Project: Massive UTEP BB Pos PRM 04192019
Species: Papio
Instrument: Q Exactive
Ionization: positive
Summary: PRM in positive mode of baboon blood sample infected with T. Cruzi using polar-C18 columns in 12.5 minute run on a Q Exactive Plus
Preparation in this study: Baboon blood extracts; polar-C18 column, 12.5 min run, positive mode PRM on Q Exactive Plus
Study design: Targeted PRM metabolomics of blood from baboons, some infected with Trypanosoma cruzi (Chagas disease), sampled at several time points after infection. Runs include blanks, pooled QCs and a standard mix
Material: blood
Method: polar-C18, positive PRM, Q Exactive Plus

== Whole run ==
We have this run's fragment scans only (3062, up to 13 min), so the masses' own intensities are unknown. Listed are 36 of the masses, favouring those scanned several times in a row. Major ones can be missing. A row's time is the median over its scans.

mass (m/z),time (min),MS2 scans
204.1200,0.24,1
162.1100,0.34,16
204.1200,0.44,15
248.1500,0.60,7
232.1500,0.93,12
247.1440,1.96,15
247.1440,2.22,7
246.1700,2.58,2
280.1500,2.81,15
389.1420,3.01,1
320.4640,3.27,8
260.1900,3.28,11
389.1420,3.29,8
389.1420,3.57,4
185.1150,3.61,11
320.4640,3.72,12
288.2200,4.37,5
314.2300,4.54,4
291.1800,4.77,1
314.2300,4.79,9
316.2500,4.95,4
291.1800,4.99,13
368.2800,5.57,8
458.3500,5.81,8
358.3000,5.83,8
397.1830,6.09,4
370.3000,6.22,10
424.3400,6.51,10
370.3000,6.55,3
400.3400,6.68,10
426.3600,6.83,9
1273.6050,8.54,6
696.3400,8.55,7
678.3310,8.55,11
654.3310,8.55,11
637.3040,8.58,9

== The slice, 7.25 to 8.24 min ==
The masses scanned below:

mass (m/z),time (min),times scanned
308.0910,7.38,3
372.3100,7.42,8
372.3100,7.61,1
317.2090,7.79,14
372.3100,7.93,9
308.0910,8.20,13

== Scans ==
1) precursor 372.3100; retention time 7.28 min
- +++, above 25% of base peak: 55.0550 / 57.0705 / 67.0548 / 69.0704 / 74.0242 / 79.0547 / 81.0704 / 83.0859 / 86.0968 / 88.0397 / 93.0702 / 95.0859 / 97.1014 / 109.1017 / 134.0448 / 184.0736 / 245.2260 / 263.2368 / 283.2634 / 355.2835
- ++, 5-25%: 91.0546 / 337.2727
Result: Composition C21H42NO4+; not identified further. Confidence 0.99.
Fragment ions:
- m/z 55.0550 C4H7+
- m/z 57.0705 C4H9+
- m/z 67.0548 C5H7+
- m/z 69.0704 C5H9+
- m/z 74.0242 C2H4NO2+
- m/z 79.0547 C6H7+
- m/z 81.0704 C6H9+
- m/z 83.0859 C6H11+
- m/z 86.0968 C5H12N+
- m/z 88.0397 C3H6NO2+
- m/z 91.0546 C7H7+
- m/z 93.0702 C7H9+
- m/z 95.0859 C7H11+
- m/z 97.1014 C7H13+
- m/z 109.1017 C8H13+
- m/z 134.0448 C4H8NO4+
- m/z 245.2260 C18H29+
- m/z 263.2368 C18H31O+
- m/z 283.2634 C18H35O2+ (loss of C3H7NO2)
- m/z 337.2727 C21H37O3+ (loss of H2O + NH3)
- m/z 355.2835 C21H39O4+ (loss of NH3)

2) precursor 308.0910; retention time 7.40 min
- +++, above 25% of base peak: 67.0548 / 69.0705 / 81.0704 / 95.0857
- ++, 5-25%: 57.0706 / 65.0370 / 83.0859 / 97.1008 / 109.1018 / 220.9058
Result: Level 4: C18H14NO4+.
Fragment ions:
- m/z 67.0548 C5H7+

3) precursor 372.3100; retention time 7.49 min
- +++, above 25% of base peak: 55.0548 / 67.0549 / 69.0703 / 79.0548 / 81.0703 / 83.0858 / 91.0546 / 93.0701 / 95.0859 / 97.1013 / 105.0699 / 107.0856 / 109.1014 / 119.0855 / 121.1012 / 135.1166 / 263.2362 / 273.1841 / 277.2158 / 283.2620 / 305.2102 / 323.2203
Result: Composition C21H42NO4+; not identified further. Confidence 1.00.
Fragment ions:
- m/z 55.0548 C4H7+
- m/z 67.0549 C5H7+
- m/z 69.0703 C5H9+
- m/z 79.0548 C6H7+
- m/z 81.0703 C6H9+
- m/z 83.0858 C6H11+
- m/z 91.0546 C7H7+
- m/z 93.0701 C7H9+
- m/z 95.0859 C7H11+
- m/z 97.1013 C7H13+
- m/z 105.0699 C8H9+
- m/z 107.0856 C8H11+
- m/z 109.1014 C8H13+
- m/z 119.0855 C9H11+
- m/z 121.1012 C9H13+
- m/z 135.1166 C10H15+
- m/z 263.2362 C18H31O+
- m/z 277.2158 C18H29O2+
- m/z 283.2620 C18H35O2+ (loss of C3H7NO2)

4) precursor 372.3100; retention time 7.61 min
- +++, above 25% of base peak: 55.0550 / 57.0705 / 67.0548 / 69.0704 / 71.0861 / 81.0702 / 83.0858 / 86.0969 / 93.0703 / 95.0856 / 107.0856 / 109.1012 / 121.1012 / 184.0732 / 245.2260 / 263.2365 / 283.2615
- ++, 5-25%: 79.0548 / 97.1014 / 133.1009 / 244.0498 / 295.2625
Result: Precursor ion composition C21H42NO4+; no structure assigned.
Fragment ions:
- m/z 55.0550 C4H7+
- m/z 57.0705 C4H9+
- m/z 67.0548 C5H7+
- m/z 69.0704 C5H9+
- m/z 71.0861 C5H11+
- m/z 79.0548 C6H7+
- m/z 81.0702 C6H9+
- m/z 83.0858 C6H11+
- m/z 93.0703 C7H9+
- m/z 95.0856 C7H11+
- m/z 97.1014 C7H13+
- m/z 107.0856 C8H11+
- m/z 109.1012 C8H13+
- m/z 121.1012 C9H13+
- m/z 133.1009 C10H13+
- m/z 245.2260 C18H29+
- m/z 263.2365 C18H31O+
- m/z 283.2615 C18H35O2+ (loss of C3H7NO2)
- m/z 295.2625 C19H35O2+ (loss of C2H7NO2)

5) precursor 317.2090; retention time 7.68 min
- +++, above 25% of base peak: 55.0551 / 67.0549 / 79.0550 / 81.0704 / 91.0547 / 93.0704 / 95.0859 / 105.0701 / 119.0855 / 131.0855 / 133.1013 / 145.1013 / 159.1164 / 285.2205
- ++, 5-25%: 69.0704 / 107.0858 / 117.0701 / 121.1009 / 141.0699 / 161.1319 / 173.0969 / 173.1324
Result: Tentative composition C20H29O3+. Confidence 0.61.
Fragment ions:
- m/z 55.0551 C4H7+
- m/z 67.0549 C5H7+
- m/z 69.0704 C5H9+
- m/z 79.0550 C6H7+
- m/z 81.0704 C6H9+
- m/z 91.0547 C7H7+
- m/z 93.0704 C7H9+
- m/z 95.0859 C7H11+
- m/z 105.0701 C8H9+
- m/z 107.0858 C8H11+
- m/z 117.0701 C9H9+
- m/z 119.0855 C9H11+ (loss of C11H18O3)
- m/z 121.1009 C9H13+ (loss of C11H16O3)
- m/z 131.0855 C10H11+ (loss of C10H18O3)
- m/z 133.1013 C10H13+ (loss of C10H16O3)
- m/z 141.0699 C11H9+ (loss of C9H20O3)
- m/z 145.1013 C11H13+ (loss of C9H16O3)
- m/z 159.1164 C12H15+ (loss of C8H14O3)
- m/z 161.1319 C12H17+ (loss of C8H12O3)
- m/z 173.0969 C12H13O+ (loss of C8H16O2)
- m/z 173.1324 C13H17+ (loss of C7H12O3)

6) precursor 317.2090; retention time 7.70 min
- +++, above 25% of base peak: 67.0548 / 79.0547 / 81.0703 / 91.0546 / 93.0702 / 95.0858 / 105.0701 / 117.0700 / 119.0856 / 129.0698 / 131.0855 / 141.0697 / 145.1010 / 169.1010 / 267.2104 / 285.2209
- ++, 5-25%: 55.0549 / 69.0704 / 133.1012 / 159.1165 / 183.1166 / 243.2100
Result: Tentative composition C20H29O3+. Confidence 0.81.
Fragment ions:
- m/z 55.0549 C4H7+
- m/z 67.0548 C5H7+
- m/z 69.0704 C5H9+
- m/z 79.0547 C6H7+
- m/z 81.0703 C6H9+
- m/z 91.0546 C7H7+
- m/z 93.0702 C7H9+
- m/z 95.0858 C7H11+
- m/z 105.0701 C8H9+
- m/z 117.0700 C9H9+
- m/z 119.0856 C9H11+ (loss of C11H18O3)
- m/z 129.0698 C10H9+ (loss of C10H20O3)
- m/z 131.0855 C10H11+ (loss of C10H18O3)
- m/z 133.1012 C10H13+ (loss of C10H16O3)
- m/z 141.0697 C11H9+ (loss of C9H20O3)
- m/z 145.1010 C11H13+ (loss of C9H16O3)
- m/z 159.1165 C12H15+ (loss of C8H14O3)
- m/z 169.1010 C13H13+ (loss of C7H16O3)
- m/z 183.1166 C14H15+ (loss of C6H14O3)
- m/z 243.2100 C18H27+ (loss of C2H2O3)

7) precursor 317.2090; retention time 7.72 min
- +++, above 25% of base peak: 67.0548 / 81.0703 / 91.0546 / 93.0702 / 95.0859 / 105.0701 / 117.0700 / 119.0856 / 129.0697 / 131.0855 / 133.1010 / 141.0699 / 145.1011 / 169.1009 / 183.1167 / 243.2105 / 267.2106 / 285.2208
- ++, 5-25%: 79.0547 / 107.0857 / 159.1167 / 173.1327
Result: Tentative composition C20H29O3+. Confidence 0.81.
Fragment ions:
- m/z 67.0548 C5H7+
- m/z 79.0547 C6H7+
- m/z 81.0703 C6H9+
- m/z 91.0546 C7H7+
- m/z 93.0702 C7H9+
- m/z 95.0859 C7H11+
- m/z 105.0701 C8H9+
- m/z 107.0857 C8H11+
- m/z 117.0700 C9H9+
- m/z 119.0856 C9H11+ (loss of C11H18O3)
- m/z 129.0697 C10H9+ (loss of C10H20O3)
- m/z 131.0855 C10H11+ (loss of C10H18O3)
- m/z 133.1010 C10H13+ (loss of C10H16O3)
- m/z 141.0699 C11H9+ (loss of C9H20O3)
- m/z 145.1011 C11H13+ (loss of C9H16O3)
- m/z 159.1167 C12H15+ (loss of C8H14O3)
- m/z 169.1009 C13H13+ (loss of C7H16O3)
- m/z 173.1327 C13H17+ (loss of C7H12O3)
- m/z 183.1167 C14H15+ (loss of C6H14O3)
- m/z 243.2105 C18H27+ (loss of C2H2O3)

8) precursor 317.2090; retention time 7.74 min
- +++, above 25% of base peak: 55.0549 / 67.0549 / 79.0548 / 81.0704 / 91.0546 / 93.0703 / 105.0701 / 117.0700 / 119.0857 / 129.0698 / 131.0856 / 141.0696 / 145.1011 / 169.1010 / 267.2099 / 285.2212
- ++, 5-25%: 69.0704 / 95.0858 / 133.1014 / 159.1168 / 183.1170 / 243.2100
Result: Tentative composition C20H29O3+. Confidence 0.81.
Fragment ions:
- m/z 55.0549 C4H7+
- m/z 67.0549 C5H7+
- m/z 69.0704 C5H9+
- m/z 79.0548 C6H7+
- m/z 81.0704 C6H9+
- m/z 91.0546 C7H7+
- m/z 93.0703 C7H9+
- m/z 95.0858 C7H11+
- m/z 105.0701 C8H9+
- m/z 117.0700 C9H9+
- m/z 119.0857 C9H11+ (loss of C11H18O3)
- m/z 129.0698 C10H9+ (loss of C10H20O3)
- m/z 131.0856 C10H11+ (loss of C10H18O3)
- m/z 133.1014 C10H13+ (loss of C10H16O3)
- m/z 141.0696 C11H9+ (loss of C9H20O3)
- m/z 145.1011 C11H13+ (loss of C9H16O3)
- m/z 159.1168 C12H15+ (loss of C8H14O3)
- m/z 169.1010 C13H13+ (loss of C7H16O3)
- m/z 183.1170 C14H15+ (loss of C6H14O3)
- m/z 243.2100 C18H27+ (loss of C2H2O3)

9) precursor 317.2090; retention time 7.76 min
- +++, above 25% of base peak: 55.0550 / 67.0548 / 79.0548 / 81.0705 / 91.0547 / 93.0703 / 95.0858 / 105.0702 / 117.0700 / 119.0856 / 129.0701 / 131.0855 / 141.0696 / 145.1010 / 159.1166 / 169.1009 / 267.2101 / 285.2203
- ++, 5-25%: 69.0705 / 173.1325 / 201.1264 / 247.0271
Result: Tentative composition C20H29O3+. Confidence 0.60.
Fragment ions:
- m/z 55.0550 C4H7+
- m/z 67.0548 C5H7+
- m/z 69.0705 C5H9+
- m/z 79.0548 C6H7+
- m/z 81.0705 C6H9+
- m/z 91.0547 C7H7+
- m/z 93.0703 C7H9+
- m/z 95.0858 C7H11+
- m/z 105.0702 C8H9+
- m/z 117.0700 C9H9+
- m/z 119.0856 C9H11+ (loss of C11H18O3)
- m/z 129.0701 C10H9+ (loss of C10H20O3)
- m/z 131.0855 C10H11+ (loss of C10H18O3)
- m/z 141.0696 C11H9+ (loss of C9H20O3)
- m/z 145.1010 C11H13+ (loss of C9H16O3)
- m/z 159.1166 C12H15+ (loss of C8H14O3)
- m/z 169.1009 C13H13+ (loss of C7H16O3)
- m/z 173.1325 C13H17+ (loss of C7H12O3)
- m/z 201.1264 C14H17O+ (loss of C6H12O2)

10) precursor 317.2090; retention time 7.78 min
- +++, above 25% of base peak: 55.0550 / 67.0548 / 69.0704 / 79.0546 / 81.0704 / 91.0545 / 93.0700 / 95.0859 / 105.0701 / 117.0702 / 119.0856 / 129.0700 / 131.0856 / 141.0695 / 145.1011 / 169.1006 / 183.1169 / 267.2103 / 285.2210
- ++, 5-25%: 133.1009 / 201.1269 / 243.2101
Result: Tentative composition C20H29O3+. Confidence 0.81.
Fragment ions:
- m/z 55.0550 C4H7+
- m/z 67.0548 C5H7+
- m/z 69.0704 C5H9+
- m/z 79.0546 C6H7+
- m/z 81.0704 C6H9+
- m/z 91.0545 C7H7+
- m/z 93.0700 C7H9+
- m/z 95.0859 C7H11+
- m/z 105.0701 C8H9+
- m/z 117.0702 C9H9+
- m/z 119.0856 C9H11+ (loss of C11H18O3)
- m/z 129.0700 C10H9+ (loss of C10H20O3)
- m/z 131.0856 C10H11+ (loss of C10H18O3)
- m/z 133.1009 C10H13+ (loss of C10H16O3)
- m/z 141.0695 C11H9+ (loss of C9H20O3)
- m/z 145.1011 C11H13+ (loss of C9H16O3)
- m/z 169.1006 C13H13+ (loss of C7H16O3)
- m/z 183.1169 C14H15+ (loss of C6H14O3)
- m/z 201.1269 C14H17O+ (loss of C6H12O2)
- m/z 243.2101 C18H27+ (loss of C2H2O3)

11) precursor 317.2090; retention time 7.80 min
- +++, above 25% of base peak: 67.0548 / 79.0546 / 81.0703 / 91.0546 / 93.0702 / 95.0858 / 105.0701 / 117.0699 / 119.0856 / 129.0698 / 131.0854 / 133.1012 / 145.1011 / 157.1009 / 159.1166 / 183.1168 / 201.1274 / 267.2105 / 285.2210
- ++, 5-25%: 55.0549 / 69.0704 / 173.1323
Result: Tentative composition C20H29O3+. Confidence 0.81.
Fragment ions:
- m/z 55.0549 C4H7+
- m/z 67.0548 C5H7+
- m/z 69.0704 C5H9+
- m/z 79.0546 C6H7+
- m/z 81.0703 C6H9+
- m/z 91.0546 C7H7+
- m/z 93.0702 C7H9+
- m/z 95.0858 C7H11+
- m/z 105.0701 C8H9+
- m/z 117.0699 C9H9+
- m/z 119.0856 C9H11+ (loss of C11H18O3)
- m/z 129.0698 C10H9+ (loss of C10H20O3)
- m/z 131.0854 C10H11+ (loss of C10H18O3)
- m/z 133.1012 C10H13+ (loss of C10H16O3)
- m/z 145.1011 C11H13+ (loss of C9H16O3)
- m/z 157.1009 C12H13+ (loss of C8H16O3)
- m/z 159.1166 C12H15+ (loss of C8H14O3)
- m/z 173.1323 C13H17+ (loss of C7H12O3)
- m/z 183.1168 C14H15+ (loss of C6H14O3)
- m/z 201.1274 C14H17O+ (loss of C6H12O2)

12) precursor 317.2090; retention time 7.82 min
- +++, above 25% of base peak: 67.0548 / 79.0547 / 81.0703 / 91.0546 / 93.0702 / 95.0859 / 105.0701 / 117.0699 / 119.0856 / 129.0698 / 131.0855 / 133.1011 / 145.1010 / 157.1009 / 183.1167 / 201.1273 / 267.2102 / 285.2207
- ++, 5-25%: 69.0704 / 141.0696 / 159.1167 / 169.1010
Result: Tentative composition C20H29O3+. Confidence 0.81.
Fragment ions:
- m/z 67.0548 C5H7+
- m/z 69.0704 C5H9+
- m/z 79.0547 C6H7+
- m/z 81.0703 C6H9+
- m/z 91.0546 C7H7+
- m/z 93.0702 C7H9+
- m/z 95.0859 C7H11+
- m/z 105.0701 C8H9+
- m/z 117.0699 C9H9+
- m/z 119.0856 C9H11+ (loss of C11H18O3)
- m/z 129.0698 C10H9+ (loss of C10H20O3)
- m/z 131.0855 C10H11+ (loss of C10H18O3)
- m/z 133.1011 C10H13+ (loss of C10H16O3)
- m/z 141.0696 C11H9+ (loss of C9H20O3)
- m/z 145.1010 C11H13+ (loss of C9H16O3)
- m/z 157.1009 C12H13+ (loss of C8H16O3)
- m/z 159.1167 C12H15+ (loss of C8H14O3)
- m/z 169.1010 C13H13+ (loss of C7H16O3)
- m/z 183.1167 C14H15+ (loss of C6H14O3)
- m/z 201.1273 C14H17O+ (loss of C6H12O2)

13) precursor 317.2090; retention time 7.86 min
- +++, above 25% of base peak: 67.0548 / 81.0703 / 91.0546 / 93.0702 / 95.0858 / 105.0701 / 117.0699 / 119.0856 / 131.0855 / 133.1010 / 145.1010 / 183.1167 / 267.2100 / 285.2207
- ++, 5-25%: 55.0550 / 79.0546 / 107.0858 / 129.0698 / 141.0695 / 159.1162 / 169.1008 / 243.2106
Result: Tentative composition C20H29O3+. Confidence 0.81.
Fragment ions:
- m/z 55.0550 C4H7+
- m/z 67.0548 C5H7+
- m/z 79.0546 C6H7+
- m/z 81.0703 C6H9+
- m/z 91.0546 C7H7+
- m/z 93.0702 C7H9+
- m/z 95.0858 C7H11+
- m/z 105.0701 C8H9+
- m/z 107.0858 C8H11+
- m/z 117.0699 C9H9+
- m/z 119.0856 C9H11+ (loss of C11H18O3)
- m/z 129.0698 C10H9+ (loss of C10H20O3)
- m/z 131.0855 C10H11+ (loss of C10H18O3)
- m/z 133.1010 C10H13+ (loss of C10H16O3)
- m/z 141.0695 C11H9+ (loss of C9H20O3)
- m/z 145.1010 C11H13+ (loss of C9H16O3)
- m/z 159.1162 C12H15+ (loss of C8H14O3)
- m/z 169.1008 C13H13+ (loss of C7H16O3)
- m/z 183.1167 C14H15+ (loss of C6H14O3)
- m/z 243.2106 C18H27+ (loss of C2H2O3)

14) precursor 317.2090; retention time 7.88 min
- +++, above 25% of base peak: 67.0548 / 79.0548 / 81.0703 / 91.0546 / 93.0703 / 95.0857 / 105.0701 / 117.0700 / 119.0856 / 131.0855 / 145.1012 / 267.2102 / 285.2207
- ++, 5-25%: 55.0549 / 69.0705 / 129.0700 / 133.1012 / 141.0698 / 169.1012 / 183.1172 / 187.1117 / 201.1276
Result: Tentative composition C20H29O3+. Confidence 0.81.
Fragment ions:
- m/z 55.0549 C4H7+
- m/z 67.0548 C5H7+
- m/z 69.0705 C5H9+
- m/z 79.0548 C6H7+
- m/z 81.0703 C6H9+
- m/z 91.0546 C7H7+
- m/z 93.0703 C7H9+
- m/z 95.0857 C7H11+
- m/z 105.0701 C8H9+
- m/z 117.0700 C9H9+
- m/z 119.0856 C9H11+ (loss of C11H18O3)
- m/z 129.0700 C10H9+ (loss of C10H20O3)
- m/z 131.0855 C10H11+ (loss of C10H18O3)
- m/z 133.1012 C10H13+ (loss of C10H16O3)
- m/z 141.0698 C11H9+ (loss of C9H20O3)
- m/z 145.1012 C11H13+ (loss of C9H16O3)
- m/z 169.1012 C13H13+ (loss of C7H16O3)
- m/z 183.1172 C14H15+ (loss of C6H14O3)
- m/z 187.1117 C13H15O+ (loss of C7H14O2)
- m/z 201.1276 C14H17O+ (loss of C6H12O2)

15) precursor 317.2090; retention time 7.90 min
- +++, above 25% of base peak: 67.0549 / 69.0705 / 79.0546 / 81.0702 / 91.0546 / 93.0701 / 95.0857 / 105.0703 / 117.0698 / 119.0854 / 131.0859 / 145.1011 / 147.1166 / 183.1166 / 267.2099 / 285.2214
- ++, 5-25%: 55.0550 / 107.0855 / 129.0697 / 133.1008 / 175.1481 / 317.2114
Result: Tentative composition C20H29O3+. Confidence 0.81.
Fragment ions:
- m/z 55.0550 C4H7+
- m/z 67.0549 C5H7+
- m/z 69.0705 C5H9+
- m/z 79.0546 C6H7+
- m/z 81.0702 C6H9+
- m/z 91.0546 C7H7+
- m/z 93.0701 C7H9+
- m/z 95.0857 C7H11+
- m/z 105.0703 C8H9+
- m/z 107.0855 C8H11+
- m/z 117.0698 C9H9+
- m/z 119.0854 C9H11+ (loss of C11H18O3)
- m/z 129.0697 C10H9+ (loss of C10H20O3)
- m/z 131.0859 C10H11+ (loss of C10H18O3)
- m/z 133.1008 C10H13+ (loss of C10H16O3)
- m/z 145.1011 C11H13+ (loss of C9H16O3)
- m/z 147.1166 C11H15+ (loss of C9H14O3)
- m/z 175.1481 C13H19+ (loss of C7H10O3)
- m/z 183.1166 C14H15+ (loss of C6H14O3)
- m/z 317.2114 C20H29O3+ precursor

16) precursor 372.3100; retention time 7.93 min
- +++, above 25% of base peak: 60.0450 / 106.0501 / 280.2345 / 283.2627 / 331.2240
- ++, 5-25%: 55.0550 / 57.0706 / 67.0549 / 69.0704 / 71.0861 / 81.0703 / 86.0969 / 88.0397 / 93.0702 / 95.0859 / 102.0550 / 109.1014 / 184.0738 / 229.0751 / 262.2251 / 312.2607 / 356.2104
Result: Composition C21H42NO4+; not identified further. Confidence 1.00. Likely class: Carboxylic acids and derivatives.
Fragment ions:
- m/z 55.0550 C4H7+
- m/z 57.0706 C4H9+
- m/z 60.0450 C2H6NO+
- m/z 67.0549 C5H7+
- m/z 69.0704 C5H9+
- m/z 71.0861 C5H11+
- m/z 81.0703 C6H9+
- m/z 86.0969 C5H12N+
- m/z 88.0397 C3H6NO2+
- m/z 93.0702 C7H9+
- m/z 95.0859 C7H11+
- m/z 102.0550 C4H8NO2+
- m/z 106.0501 C3H8NO3+
- m/z 109.1014 C8H13+
- m/z 283.2627 C18H35O2+ (loss of C3H7NO2)

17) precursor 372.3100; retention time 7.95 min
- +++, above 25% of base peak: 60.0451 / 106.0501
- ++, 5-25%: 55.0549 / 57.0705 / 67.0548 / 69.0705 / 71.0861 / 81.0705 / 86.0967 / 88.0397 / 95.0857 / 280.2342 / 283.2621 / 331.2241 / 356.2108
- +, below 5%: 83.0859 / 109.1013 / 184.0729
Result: [M+H]+ of C21H41NO4. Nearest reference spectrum Ser-C18:0, CCCCCCCCCCCCCCCCCC(=O)NC(CO)C(=O)O; the fit is partial, so an isomer is as likely. Branching and double-bond position are not determined by this spectrum.
Fragment ions:
- m/z 57.0705 C4H9+
- m/z 60.0451 C2H6NO+
- m/z 67.0548 C5H7+
- m/z 71.0861 C5H11+
- m/z 81.0705 C6H9+
- m/z 88.0397 C3H6NO2+
- m/z 95.0857 C7H11+
- m/z 106.0501 C3H8NO3+
- m/z 109.1013 C8H13+

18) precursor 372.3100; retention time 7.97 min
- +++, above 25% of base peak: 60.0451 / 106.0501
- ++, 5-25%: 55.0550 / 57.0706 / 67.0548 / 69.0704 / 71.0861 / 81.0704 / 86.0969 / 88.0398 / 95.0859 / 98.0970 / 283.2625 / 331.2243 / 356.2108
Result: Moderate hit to Ser-C18:0, OC(=O)C(CO)NC(=O)CCCCCCCCCCCCCCCCC; C21H41NO4 as [M+H]+. The formula is firmer than the structure. Chain, branch and double-bond positions are not determined.
Fragment ions:
- m/z 57.0706 C4H9+
- m/z 60.0451 C2H6NO+
- m/z 67.0548 C5H7+
- m/z 71.0861 C5H11+
- m/z 81.0704 C6H9+
- m/z 88.0398 C3H6NO2+
- m/z 95.0859 C7H11+
- m/z 106.0501 C3H8NO3+

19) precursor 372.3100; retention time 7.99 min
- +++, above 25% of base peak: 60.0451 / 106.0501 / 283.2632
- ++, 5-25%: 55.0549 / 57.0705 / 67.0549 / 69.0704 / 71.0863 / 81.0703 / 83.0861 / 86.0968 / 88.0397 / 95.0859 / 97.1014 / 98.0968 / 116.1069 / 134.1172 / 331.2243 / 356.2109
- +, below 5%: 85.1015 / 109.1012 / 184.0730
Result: Formula C21H41NO4, ion [M+H]+. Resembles Ser-C18:0 (CCCCCCCCCCCCCCCCCC(=O)NC(CO)C(=O)O) but not peak for peak; possibly an isomer. The spectrum does not place double bonds or branches.
Fragment ions:
- m/z 57.0705 C4H9+
- m/z 60.0451 C2H6NO+
- m/z 67.0549 C5H7+
- m/z 71.0863 C5H11+
- m/z 81.0703 C6H9+
- m/z 85.1015 C6H13+
- m/z 88.0397 C3H6NO2+
- m/z 95.0859 C7H11+
- m/z 106.0501 C3H8NO3+
- m/z 109.1012 C8H13+

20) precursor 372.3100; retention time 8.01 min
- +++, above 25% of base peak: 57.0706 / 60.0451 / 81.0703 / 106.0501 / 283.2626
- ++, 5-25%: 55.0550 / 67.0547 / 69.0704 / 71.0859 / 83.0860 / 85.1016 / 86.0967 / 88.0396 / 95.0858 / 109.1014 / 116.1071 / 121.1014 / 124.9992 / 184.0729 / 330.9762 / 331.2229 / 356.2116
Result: Composition C21H42NO4+; not identified further. Confidence 1.00. Likely class: Carboxylic acids and derivatives.
Fragment ions:
- m/z 55.0550 C4H7+
- m/z 57.0706 C4H9+
- m/z 60.0451 C2H6NO+
- m/z 67.0547 C5H7+
- m/z 69.0704 C5H9+
- m/z 71.0859 C5H11+
- m/z 81.0703 C6H9+
- m/z 83.0860 C6H11+
- m/z 85.1016 C6H13+
- m/z 86.0967 C5H12N+
- m/z 88.0396 C3H6NO2+
- m/z 95.0858 C7H11+
- m/z 106.0501 C3H8NO3+
- m/z 109.1014 C8H13+
- m/z 116.1071 C6H14NO+
- m/z 121.1014 C9H13+
- m/z 283.2626 C18H35O2+ (loss of C3H7NO2)

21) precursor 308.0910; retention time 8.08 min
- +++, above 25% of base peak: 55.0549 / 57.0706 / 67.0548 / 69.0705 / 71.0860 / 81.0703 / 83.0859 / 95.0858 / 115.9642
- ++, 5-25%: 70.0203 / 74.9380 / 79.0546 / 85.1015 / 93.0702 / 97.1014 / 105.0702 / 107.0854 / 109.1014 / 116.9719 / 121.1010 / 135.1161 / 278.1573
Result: The ion is best explained as C18H14NO4+.
Fragment ions:
- m/z 55.0549 C4H7+
- m/z 67.0548 C5H7+
- m/z 79.0546 C6H7+
- m/z 105.0702 C8H9+

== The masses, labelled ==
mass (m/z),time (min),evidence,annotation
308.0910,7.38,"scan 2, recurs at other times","C18H14NO4+ (perhaps background, or a peak's tail)"
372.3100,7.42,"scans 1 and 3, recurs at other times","C21H42NO4+ (perhaps background, or a peak's tail)"
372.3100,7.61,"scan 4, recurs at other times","C21H42NO4+ (perhaps background, or a peak's tail)"
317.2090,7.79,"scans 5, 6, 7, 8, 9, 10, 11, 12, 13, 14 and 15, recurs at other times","tentatively C20H29O3+ (perhaps background, or a peak's tail)"
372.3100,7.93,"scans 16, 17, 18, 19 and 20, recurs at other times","tentatively Ser-C18:0 or an isomer, C21H41NO4 [M+H]+ (perhaps background, or a peak's tail)"
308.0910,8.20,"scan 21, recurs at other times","C18H14NO4+ (perhaps background, or a peak's tail)"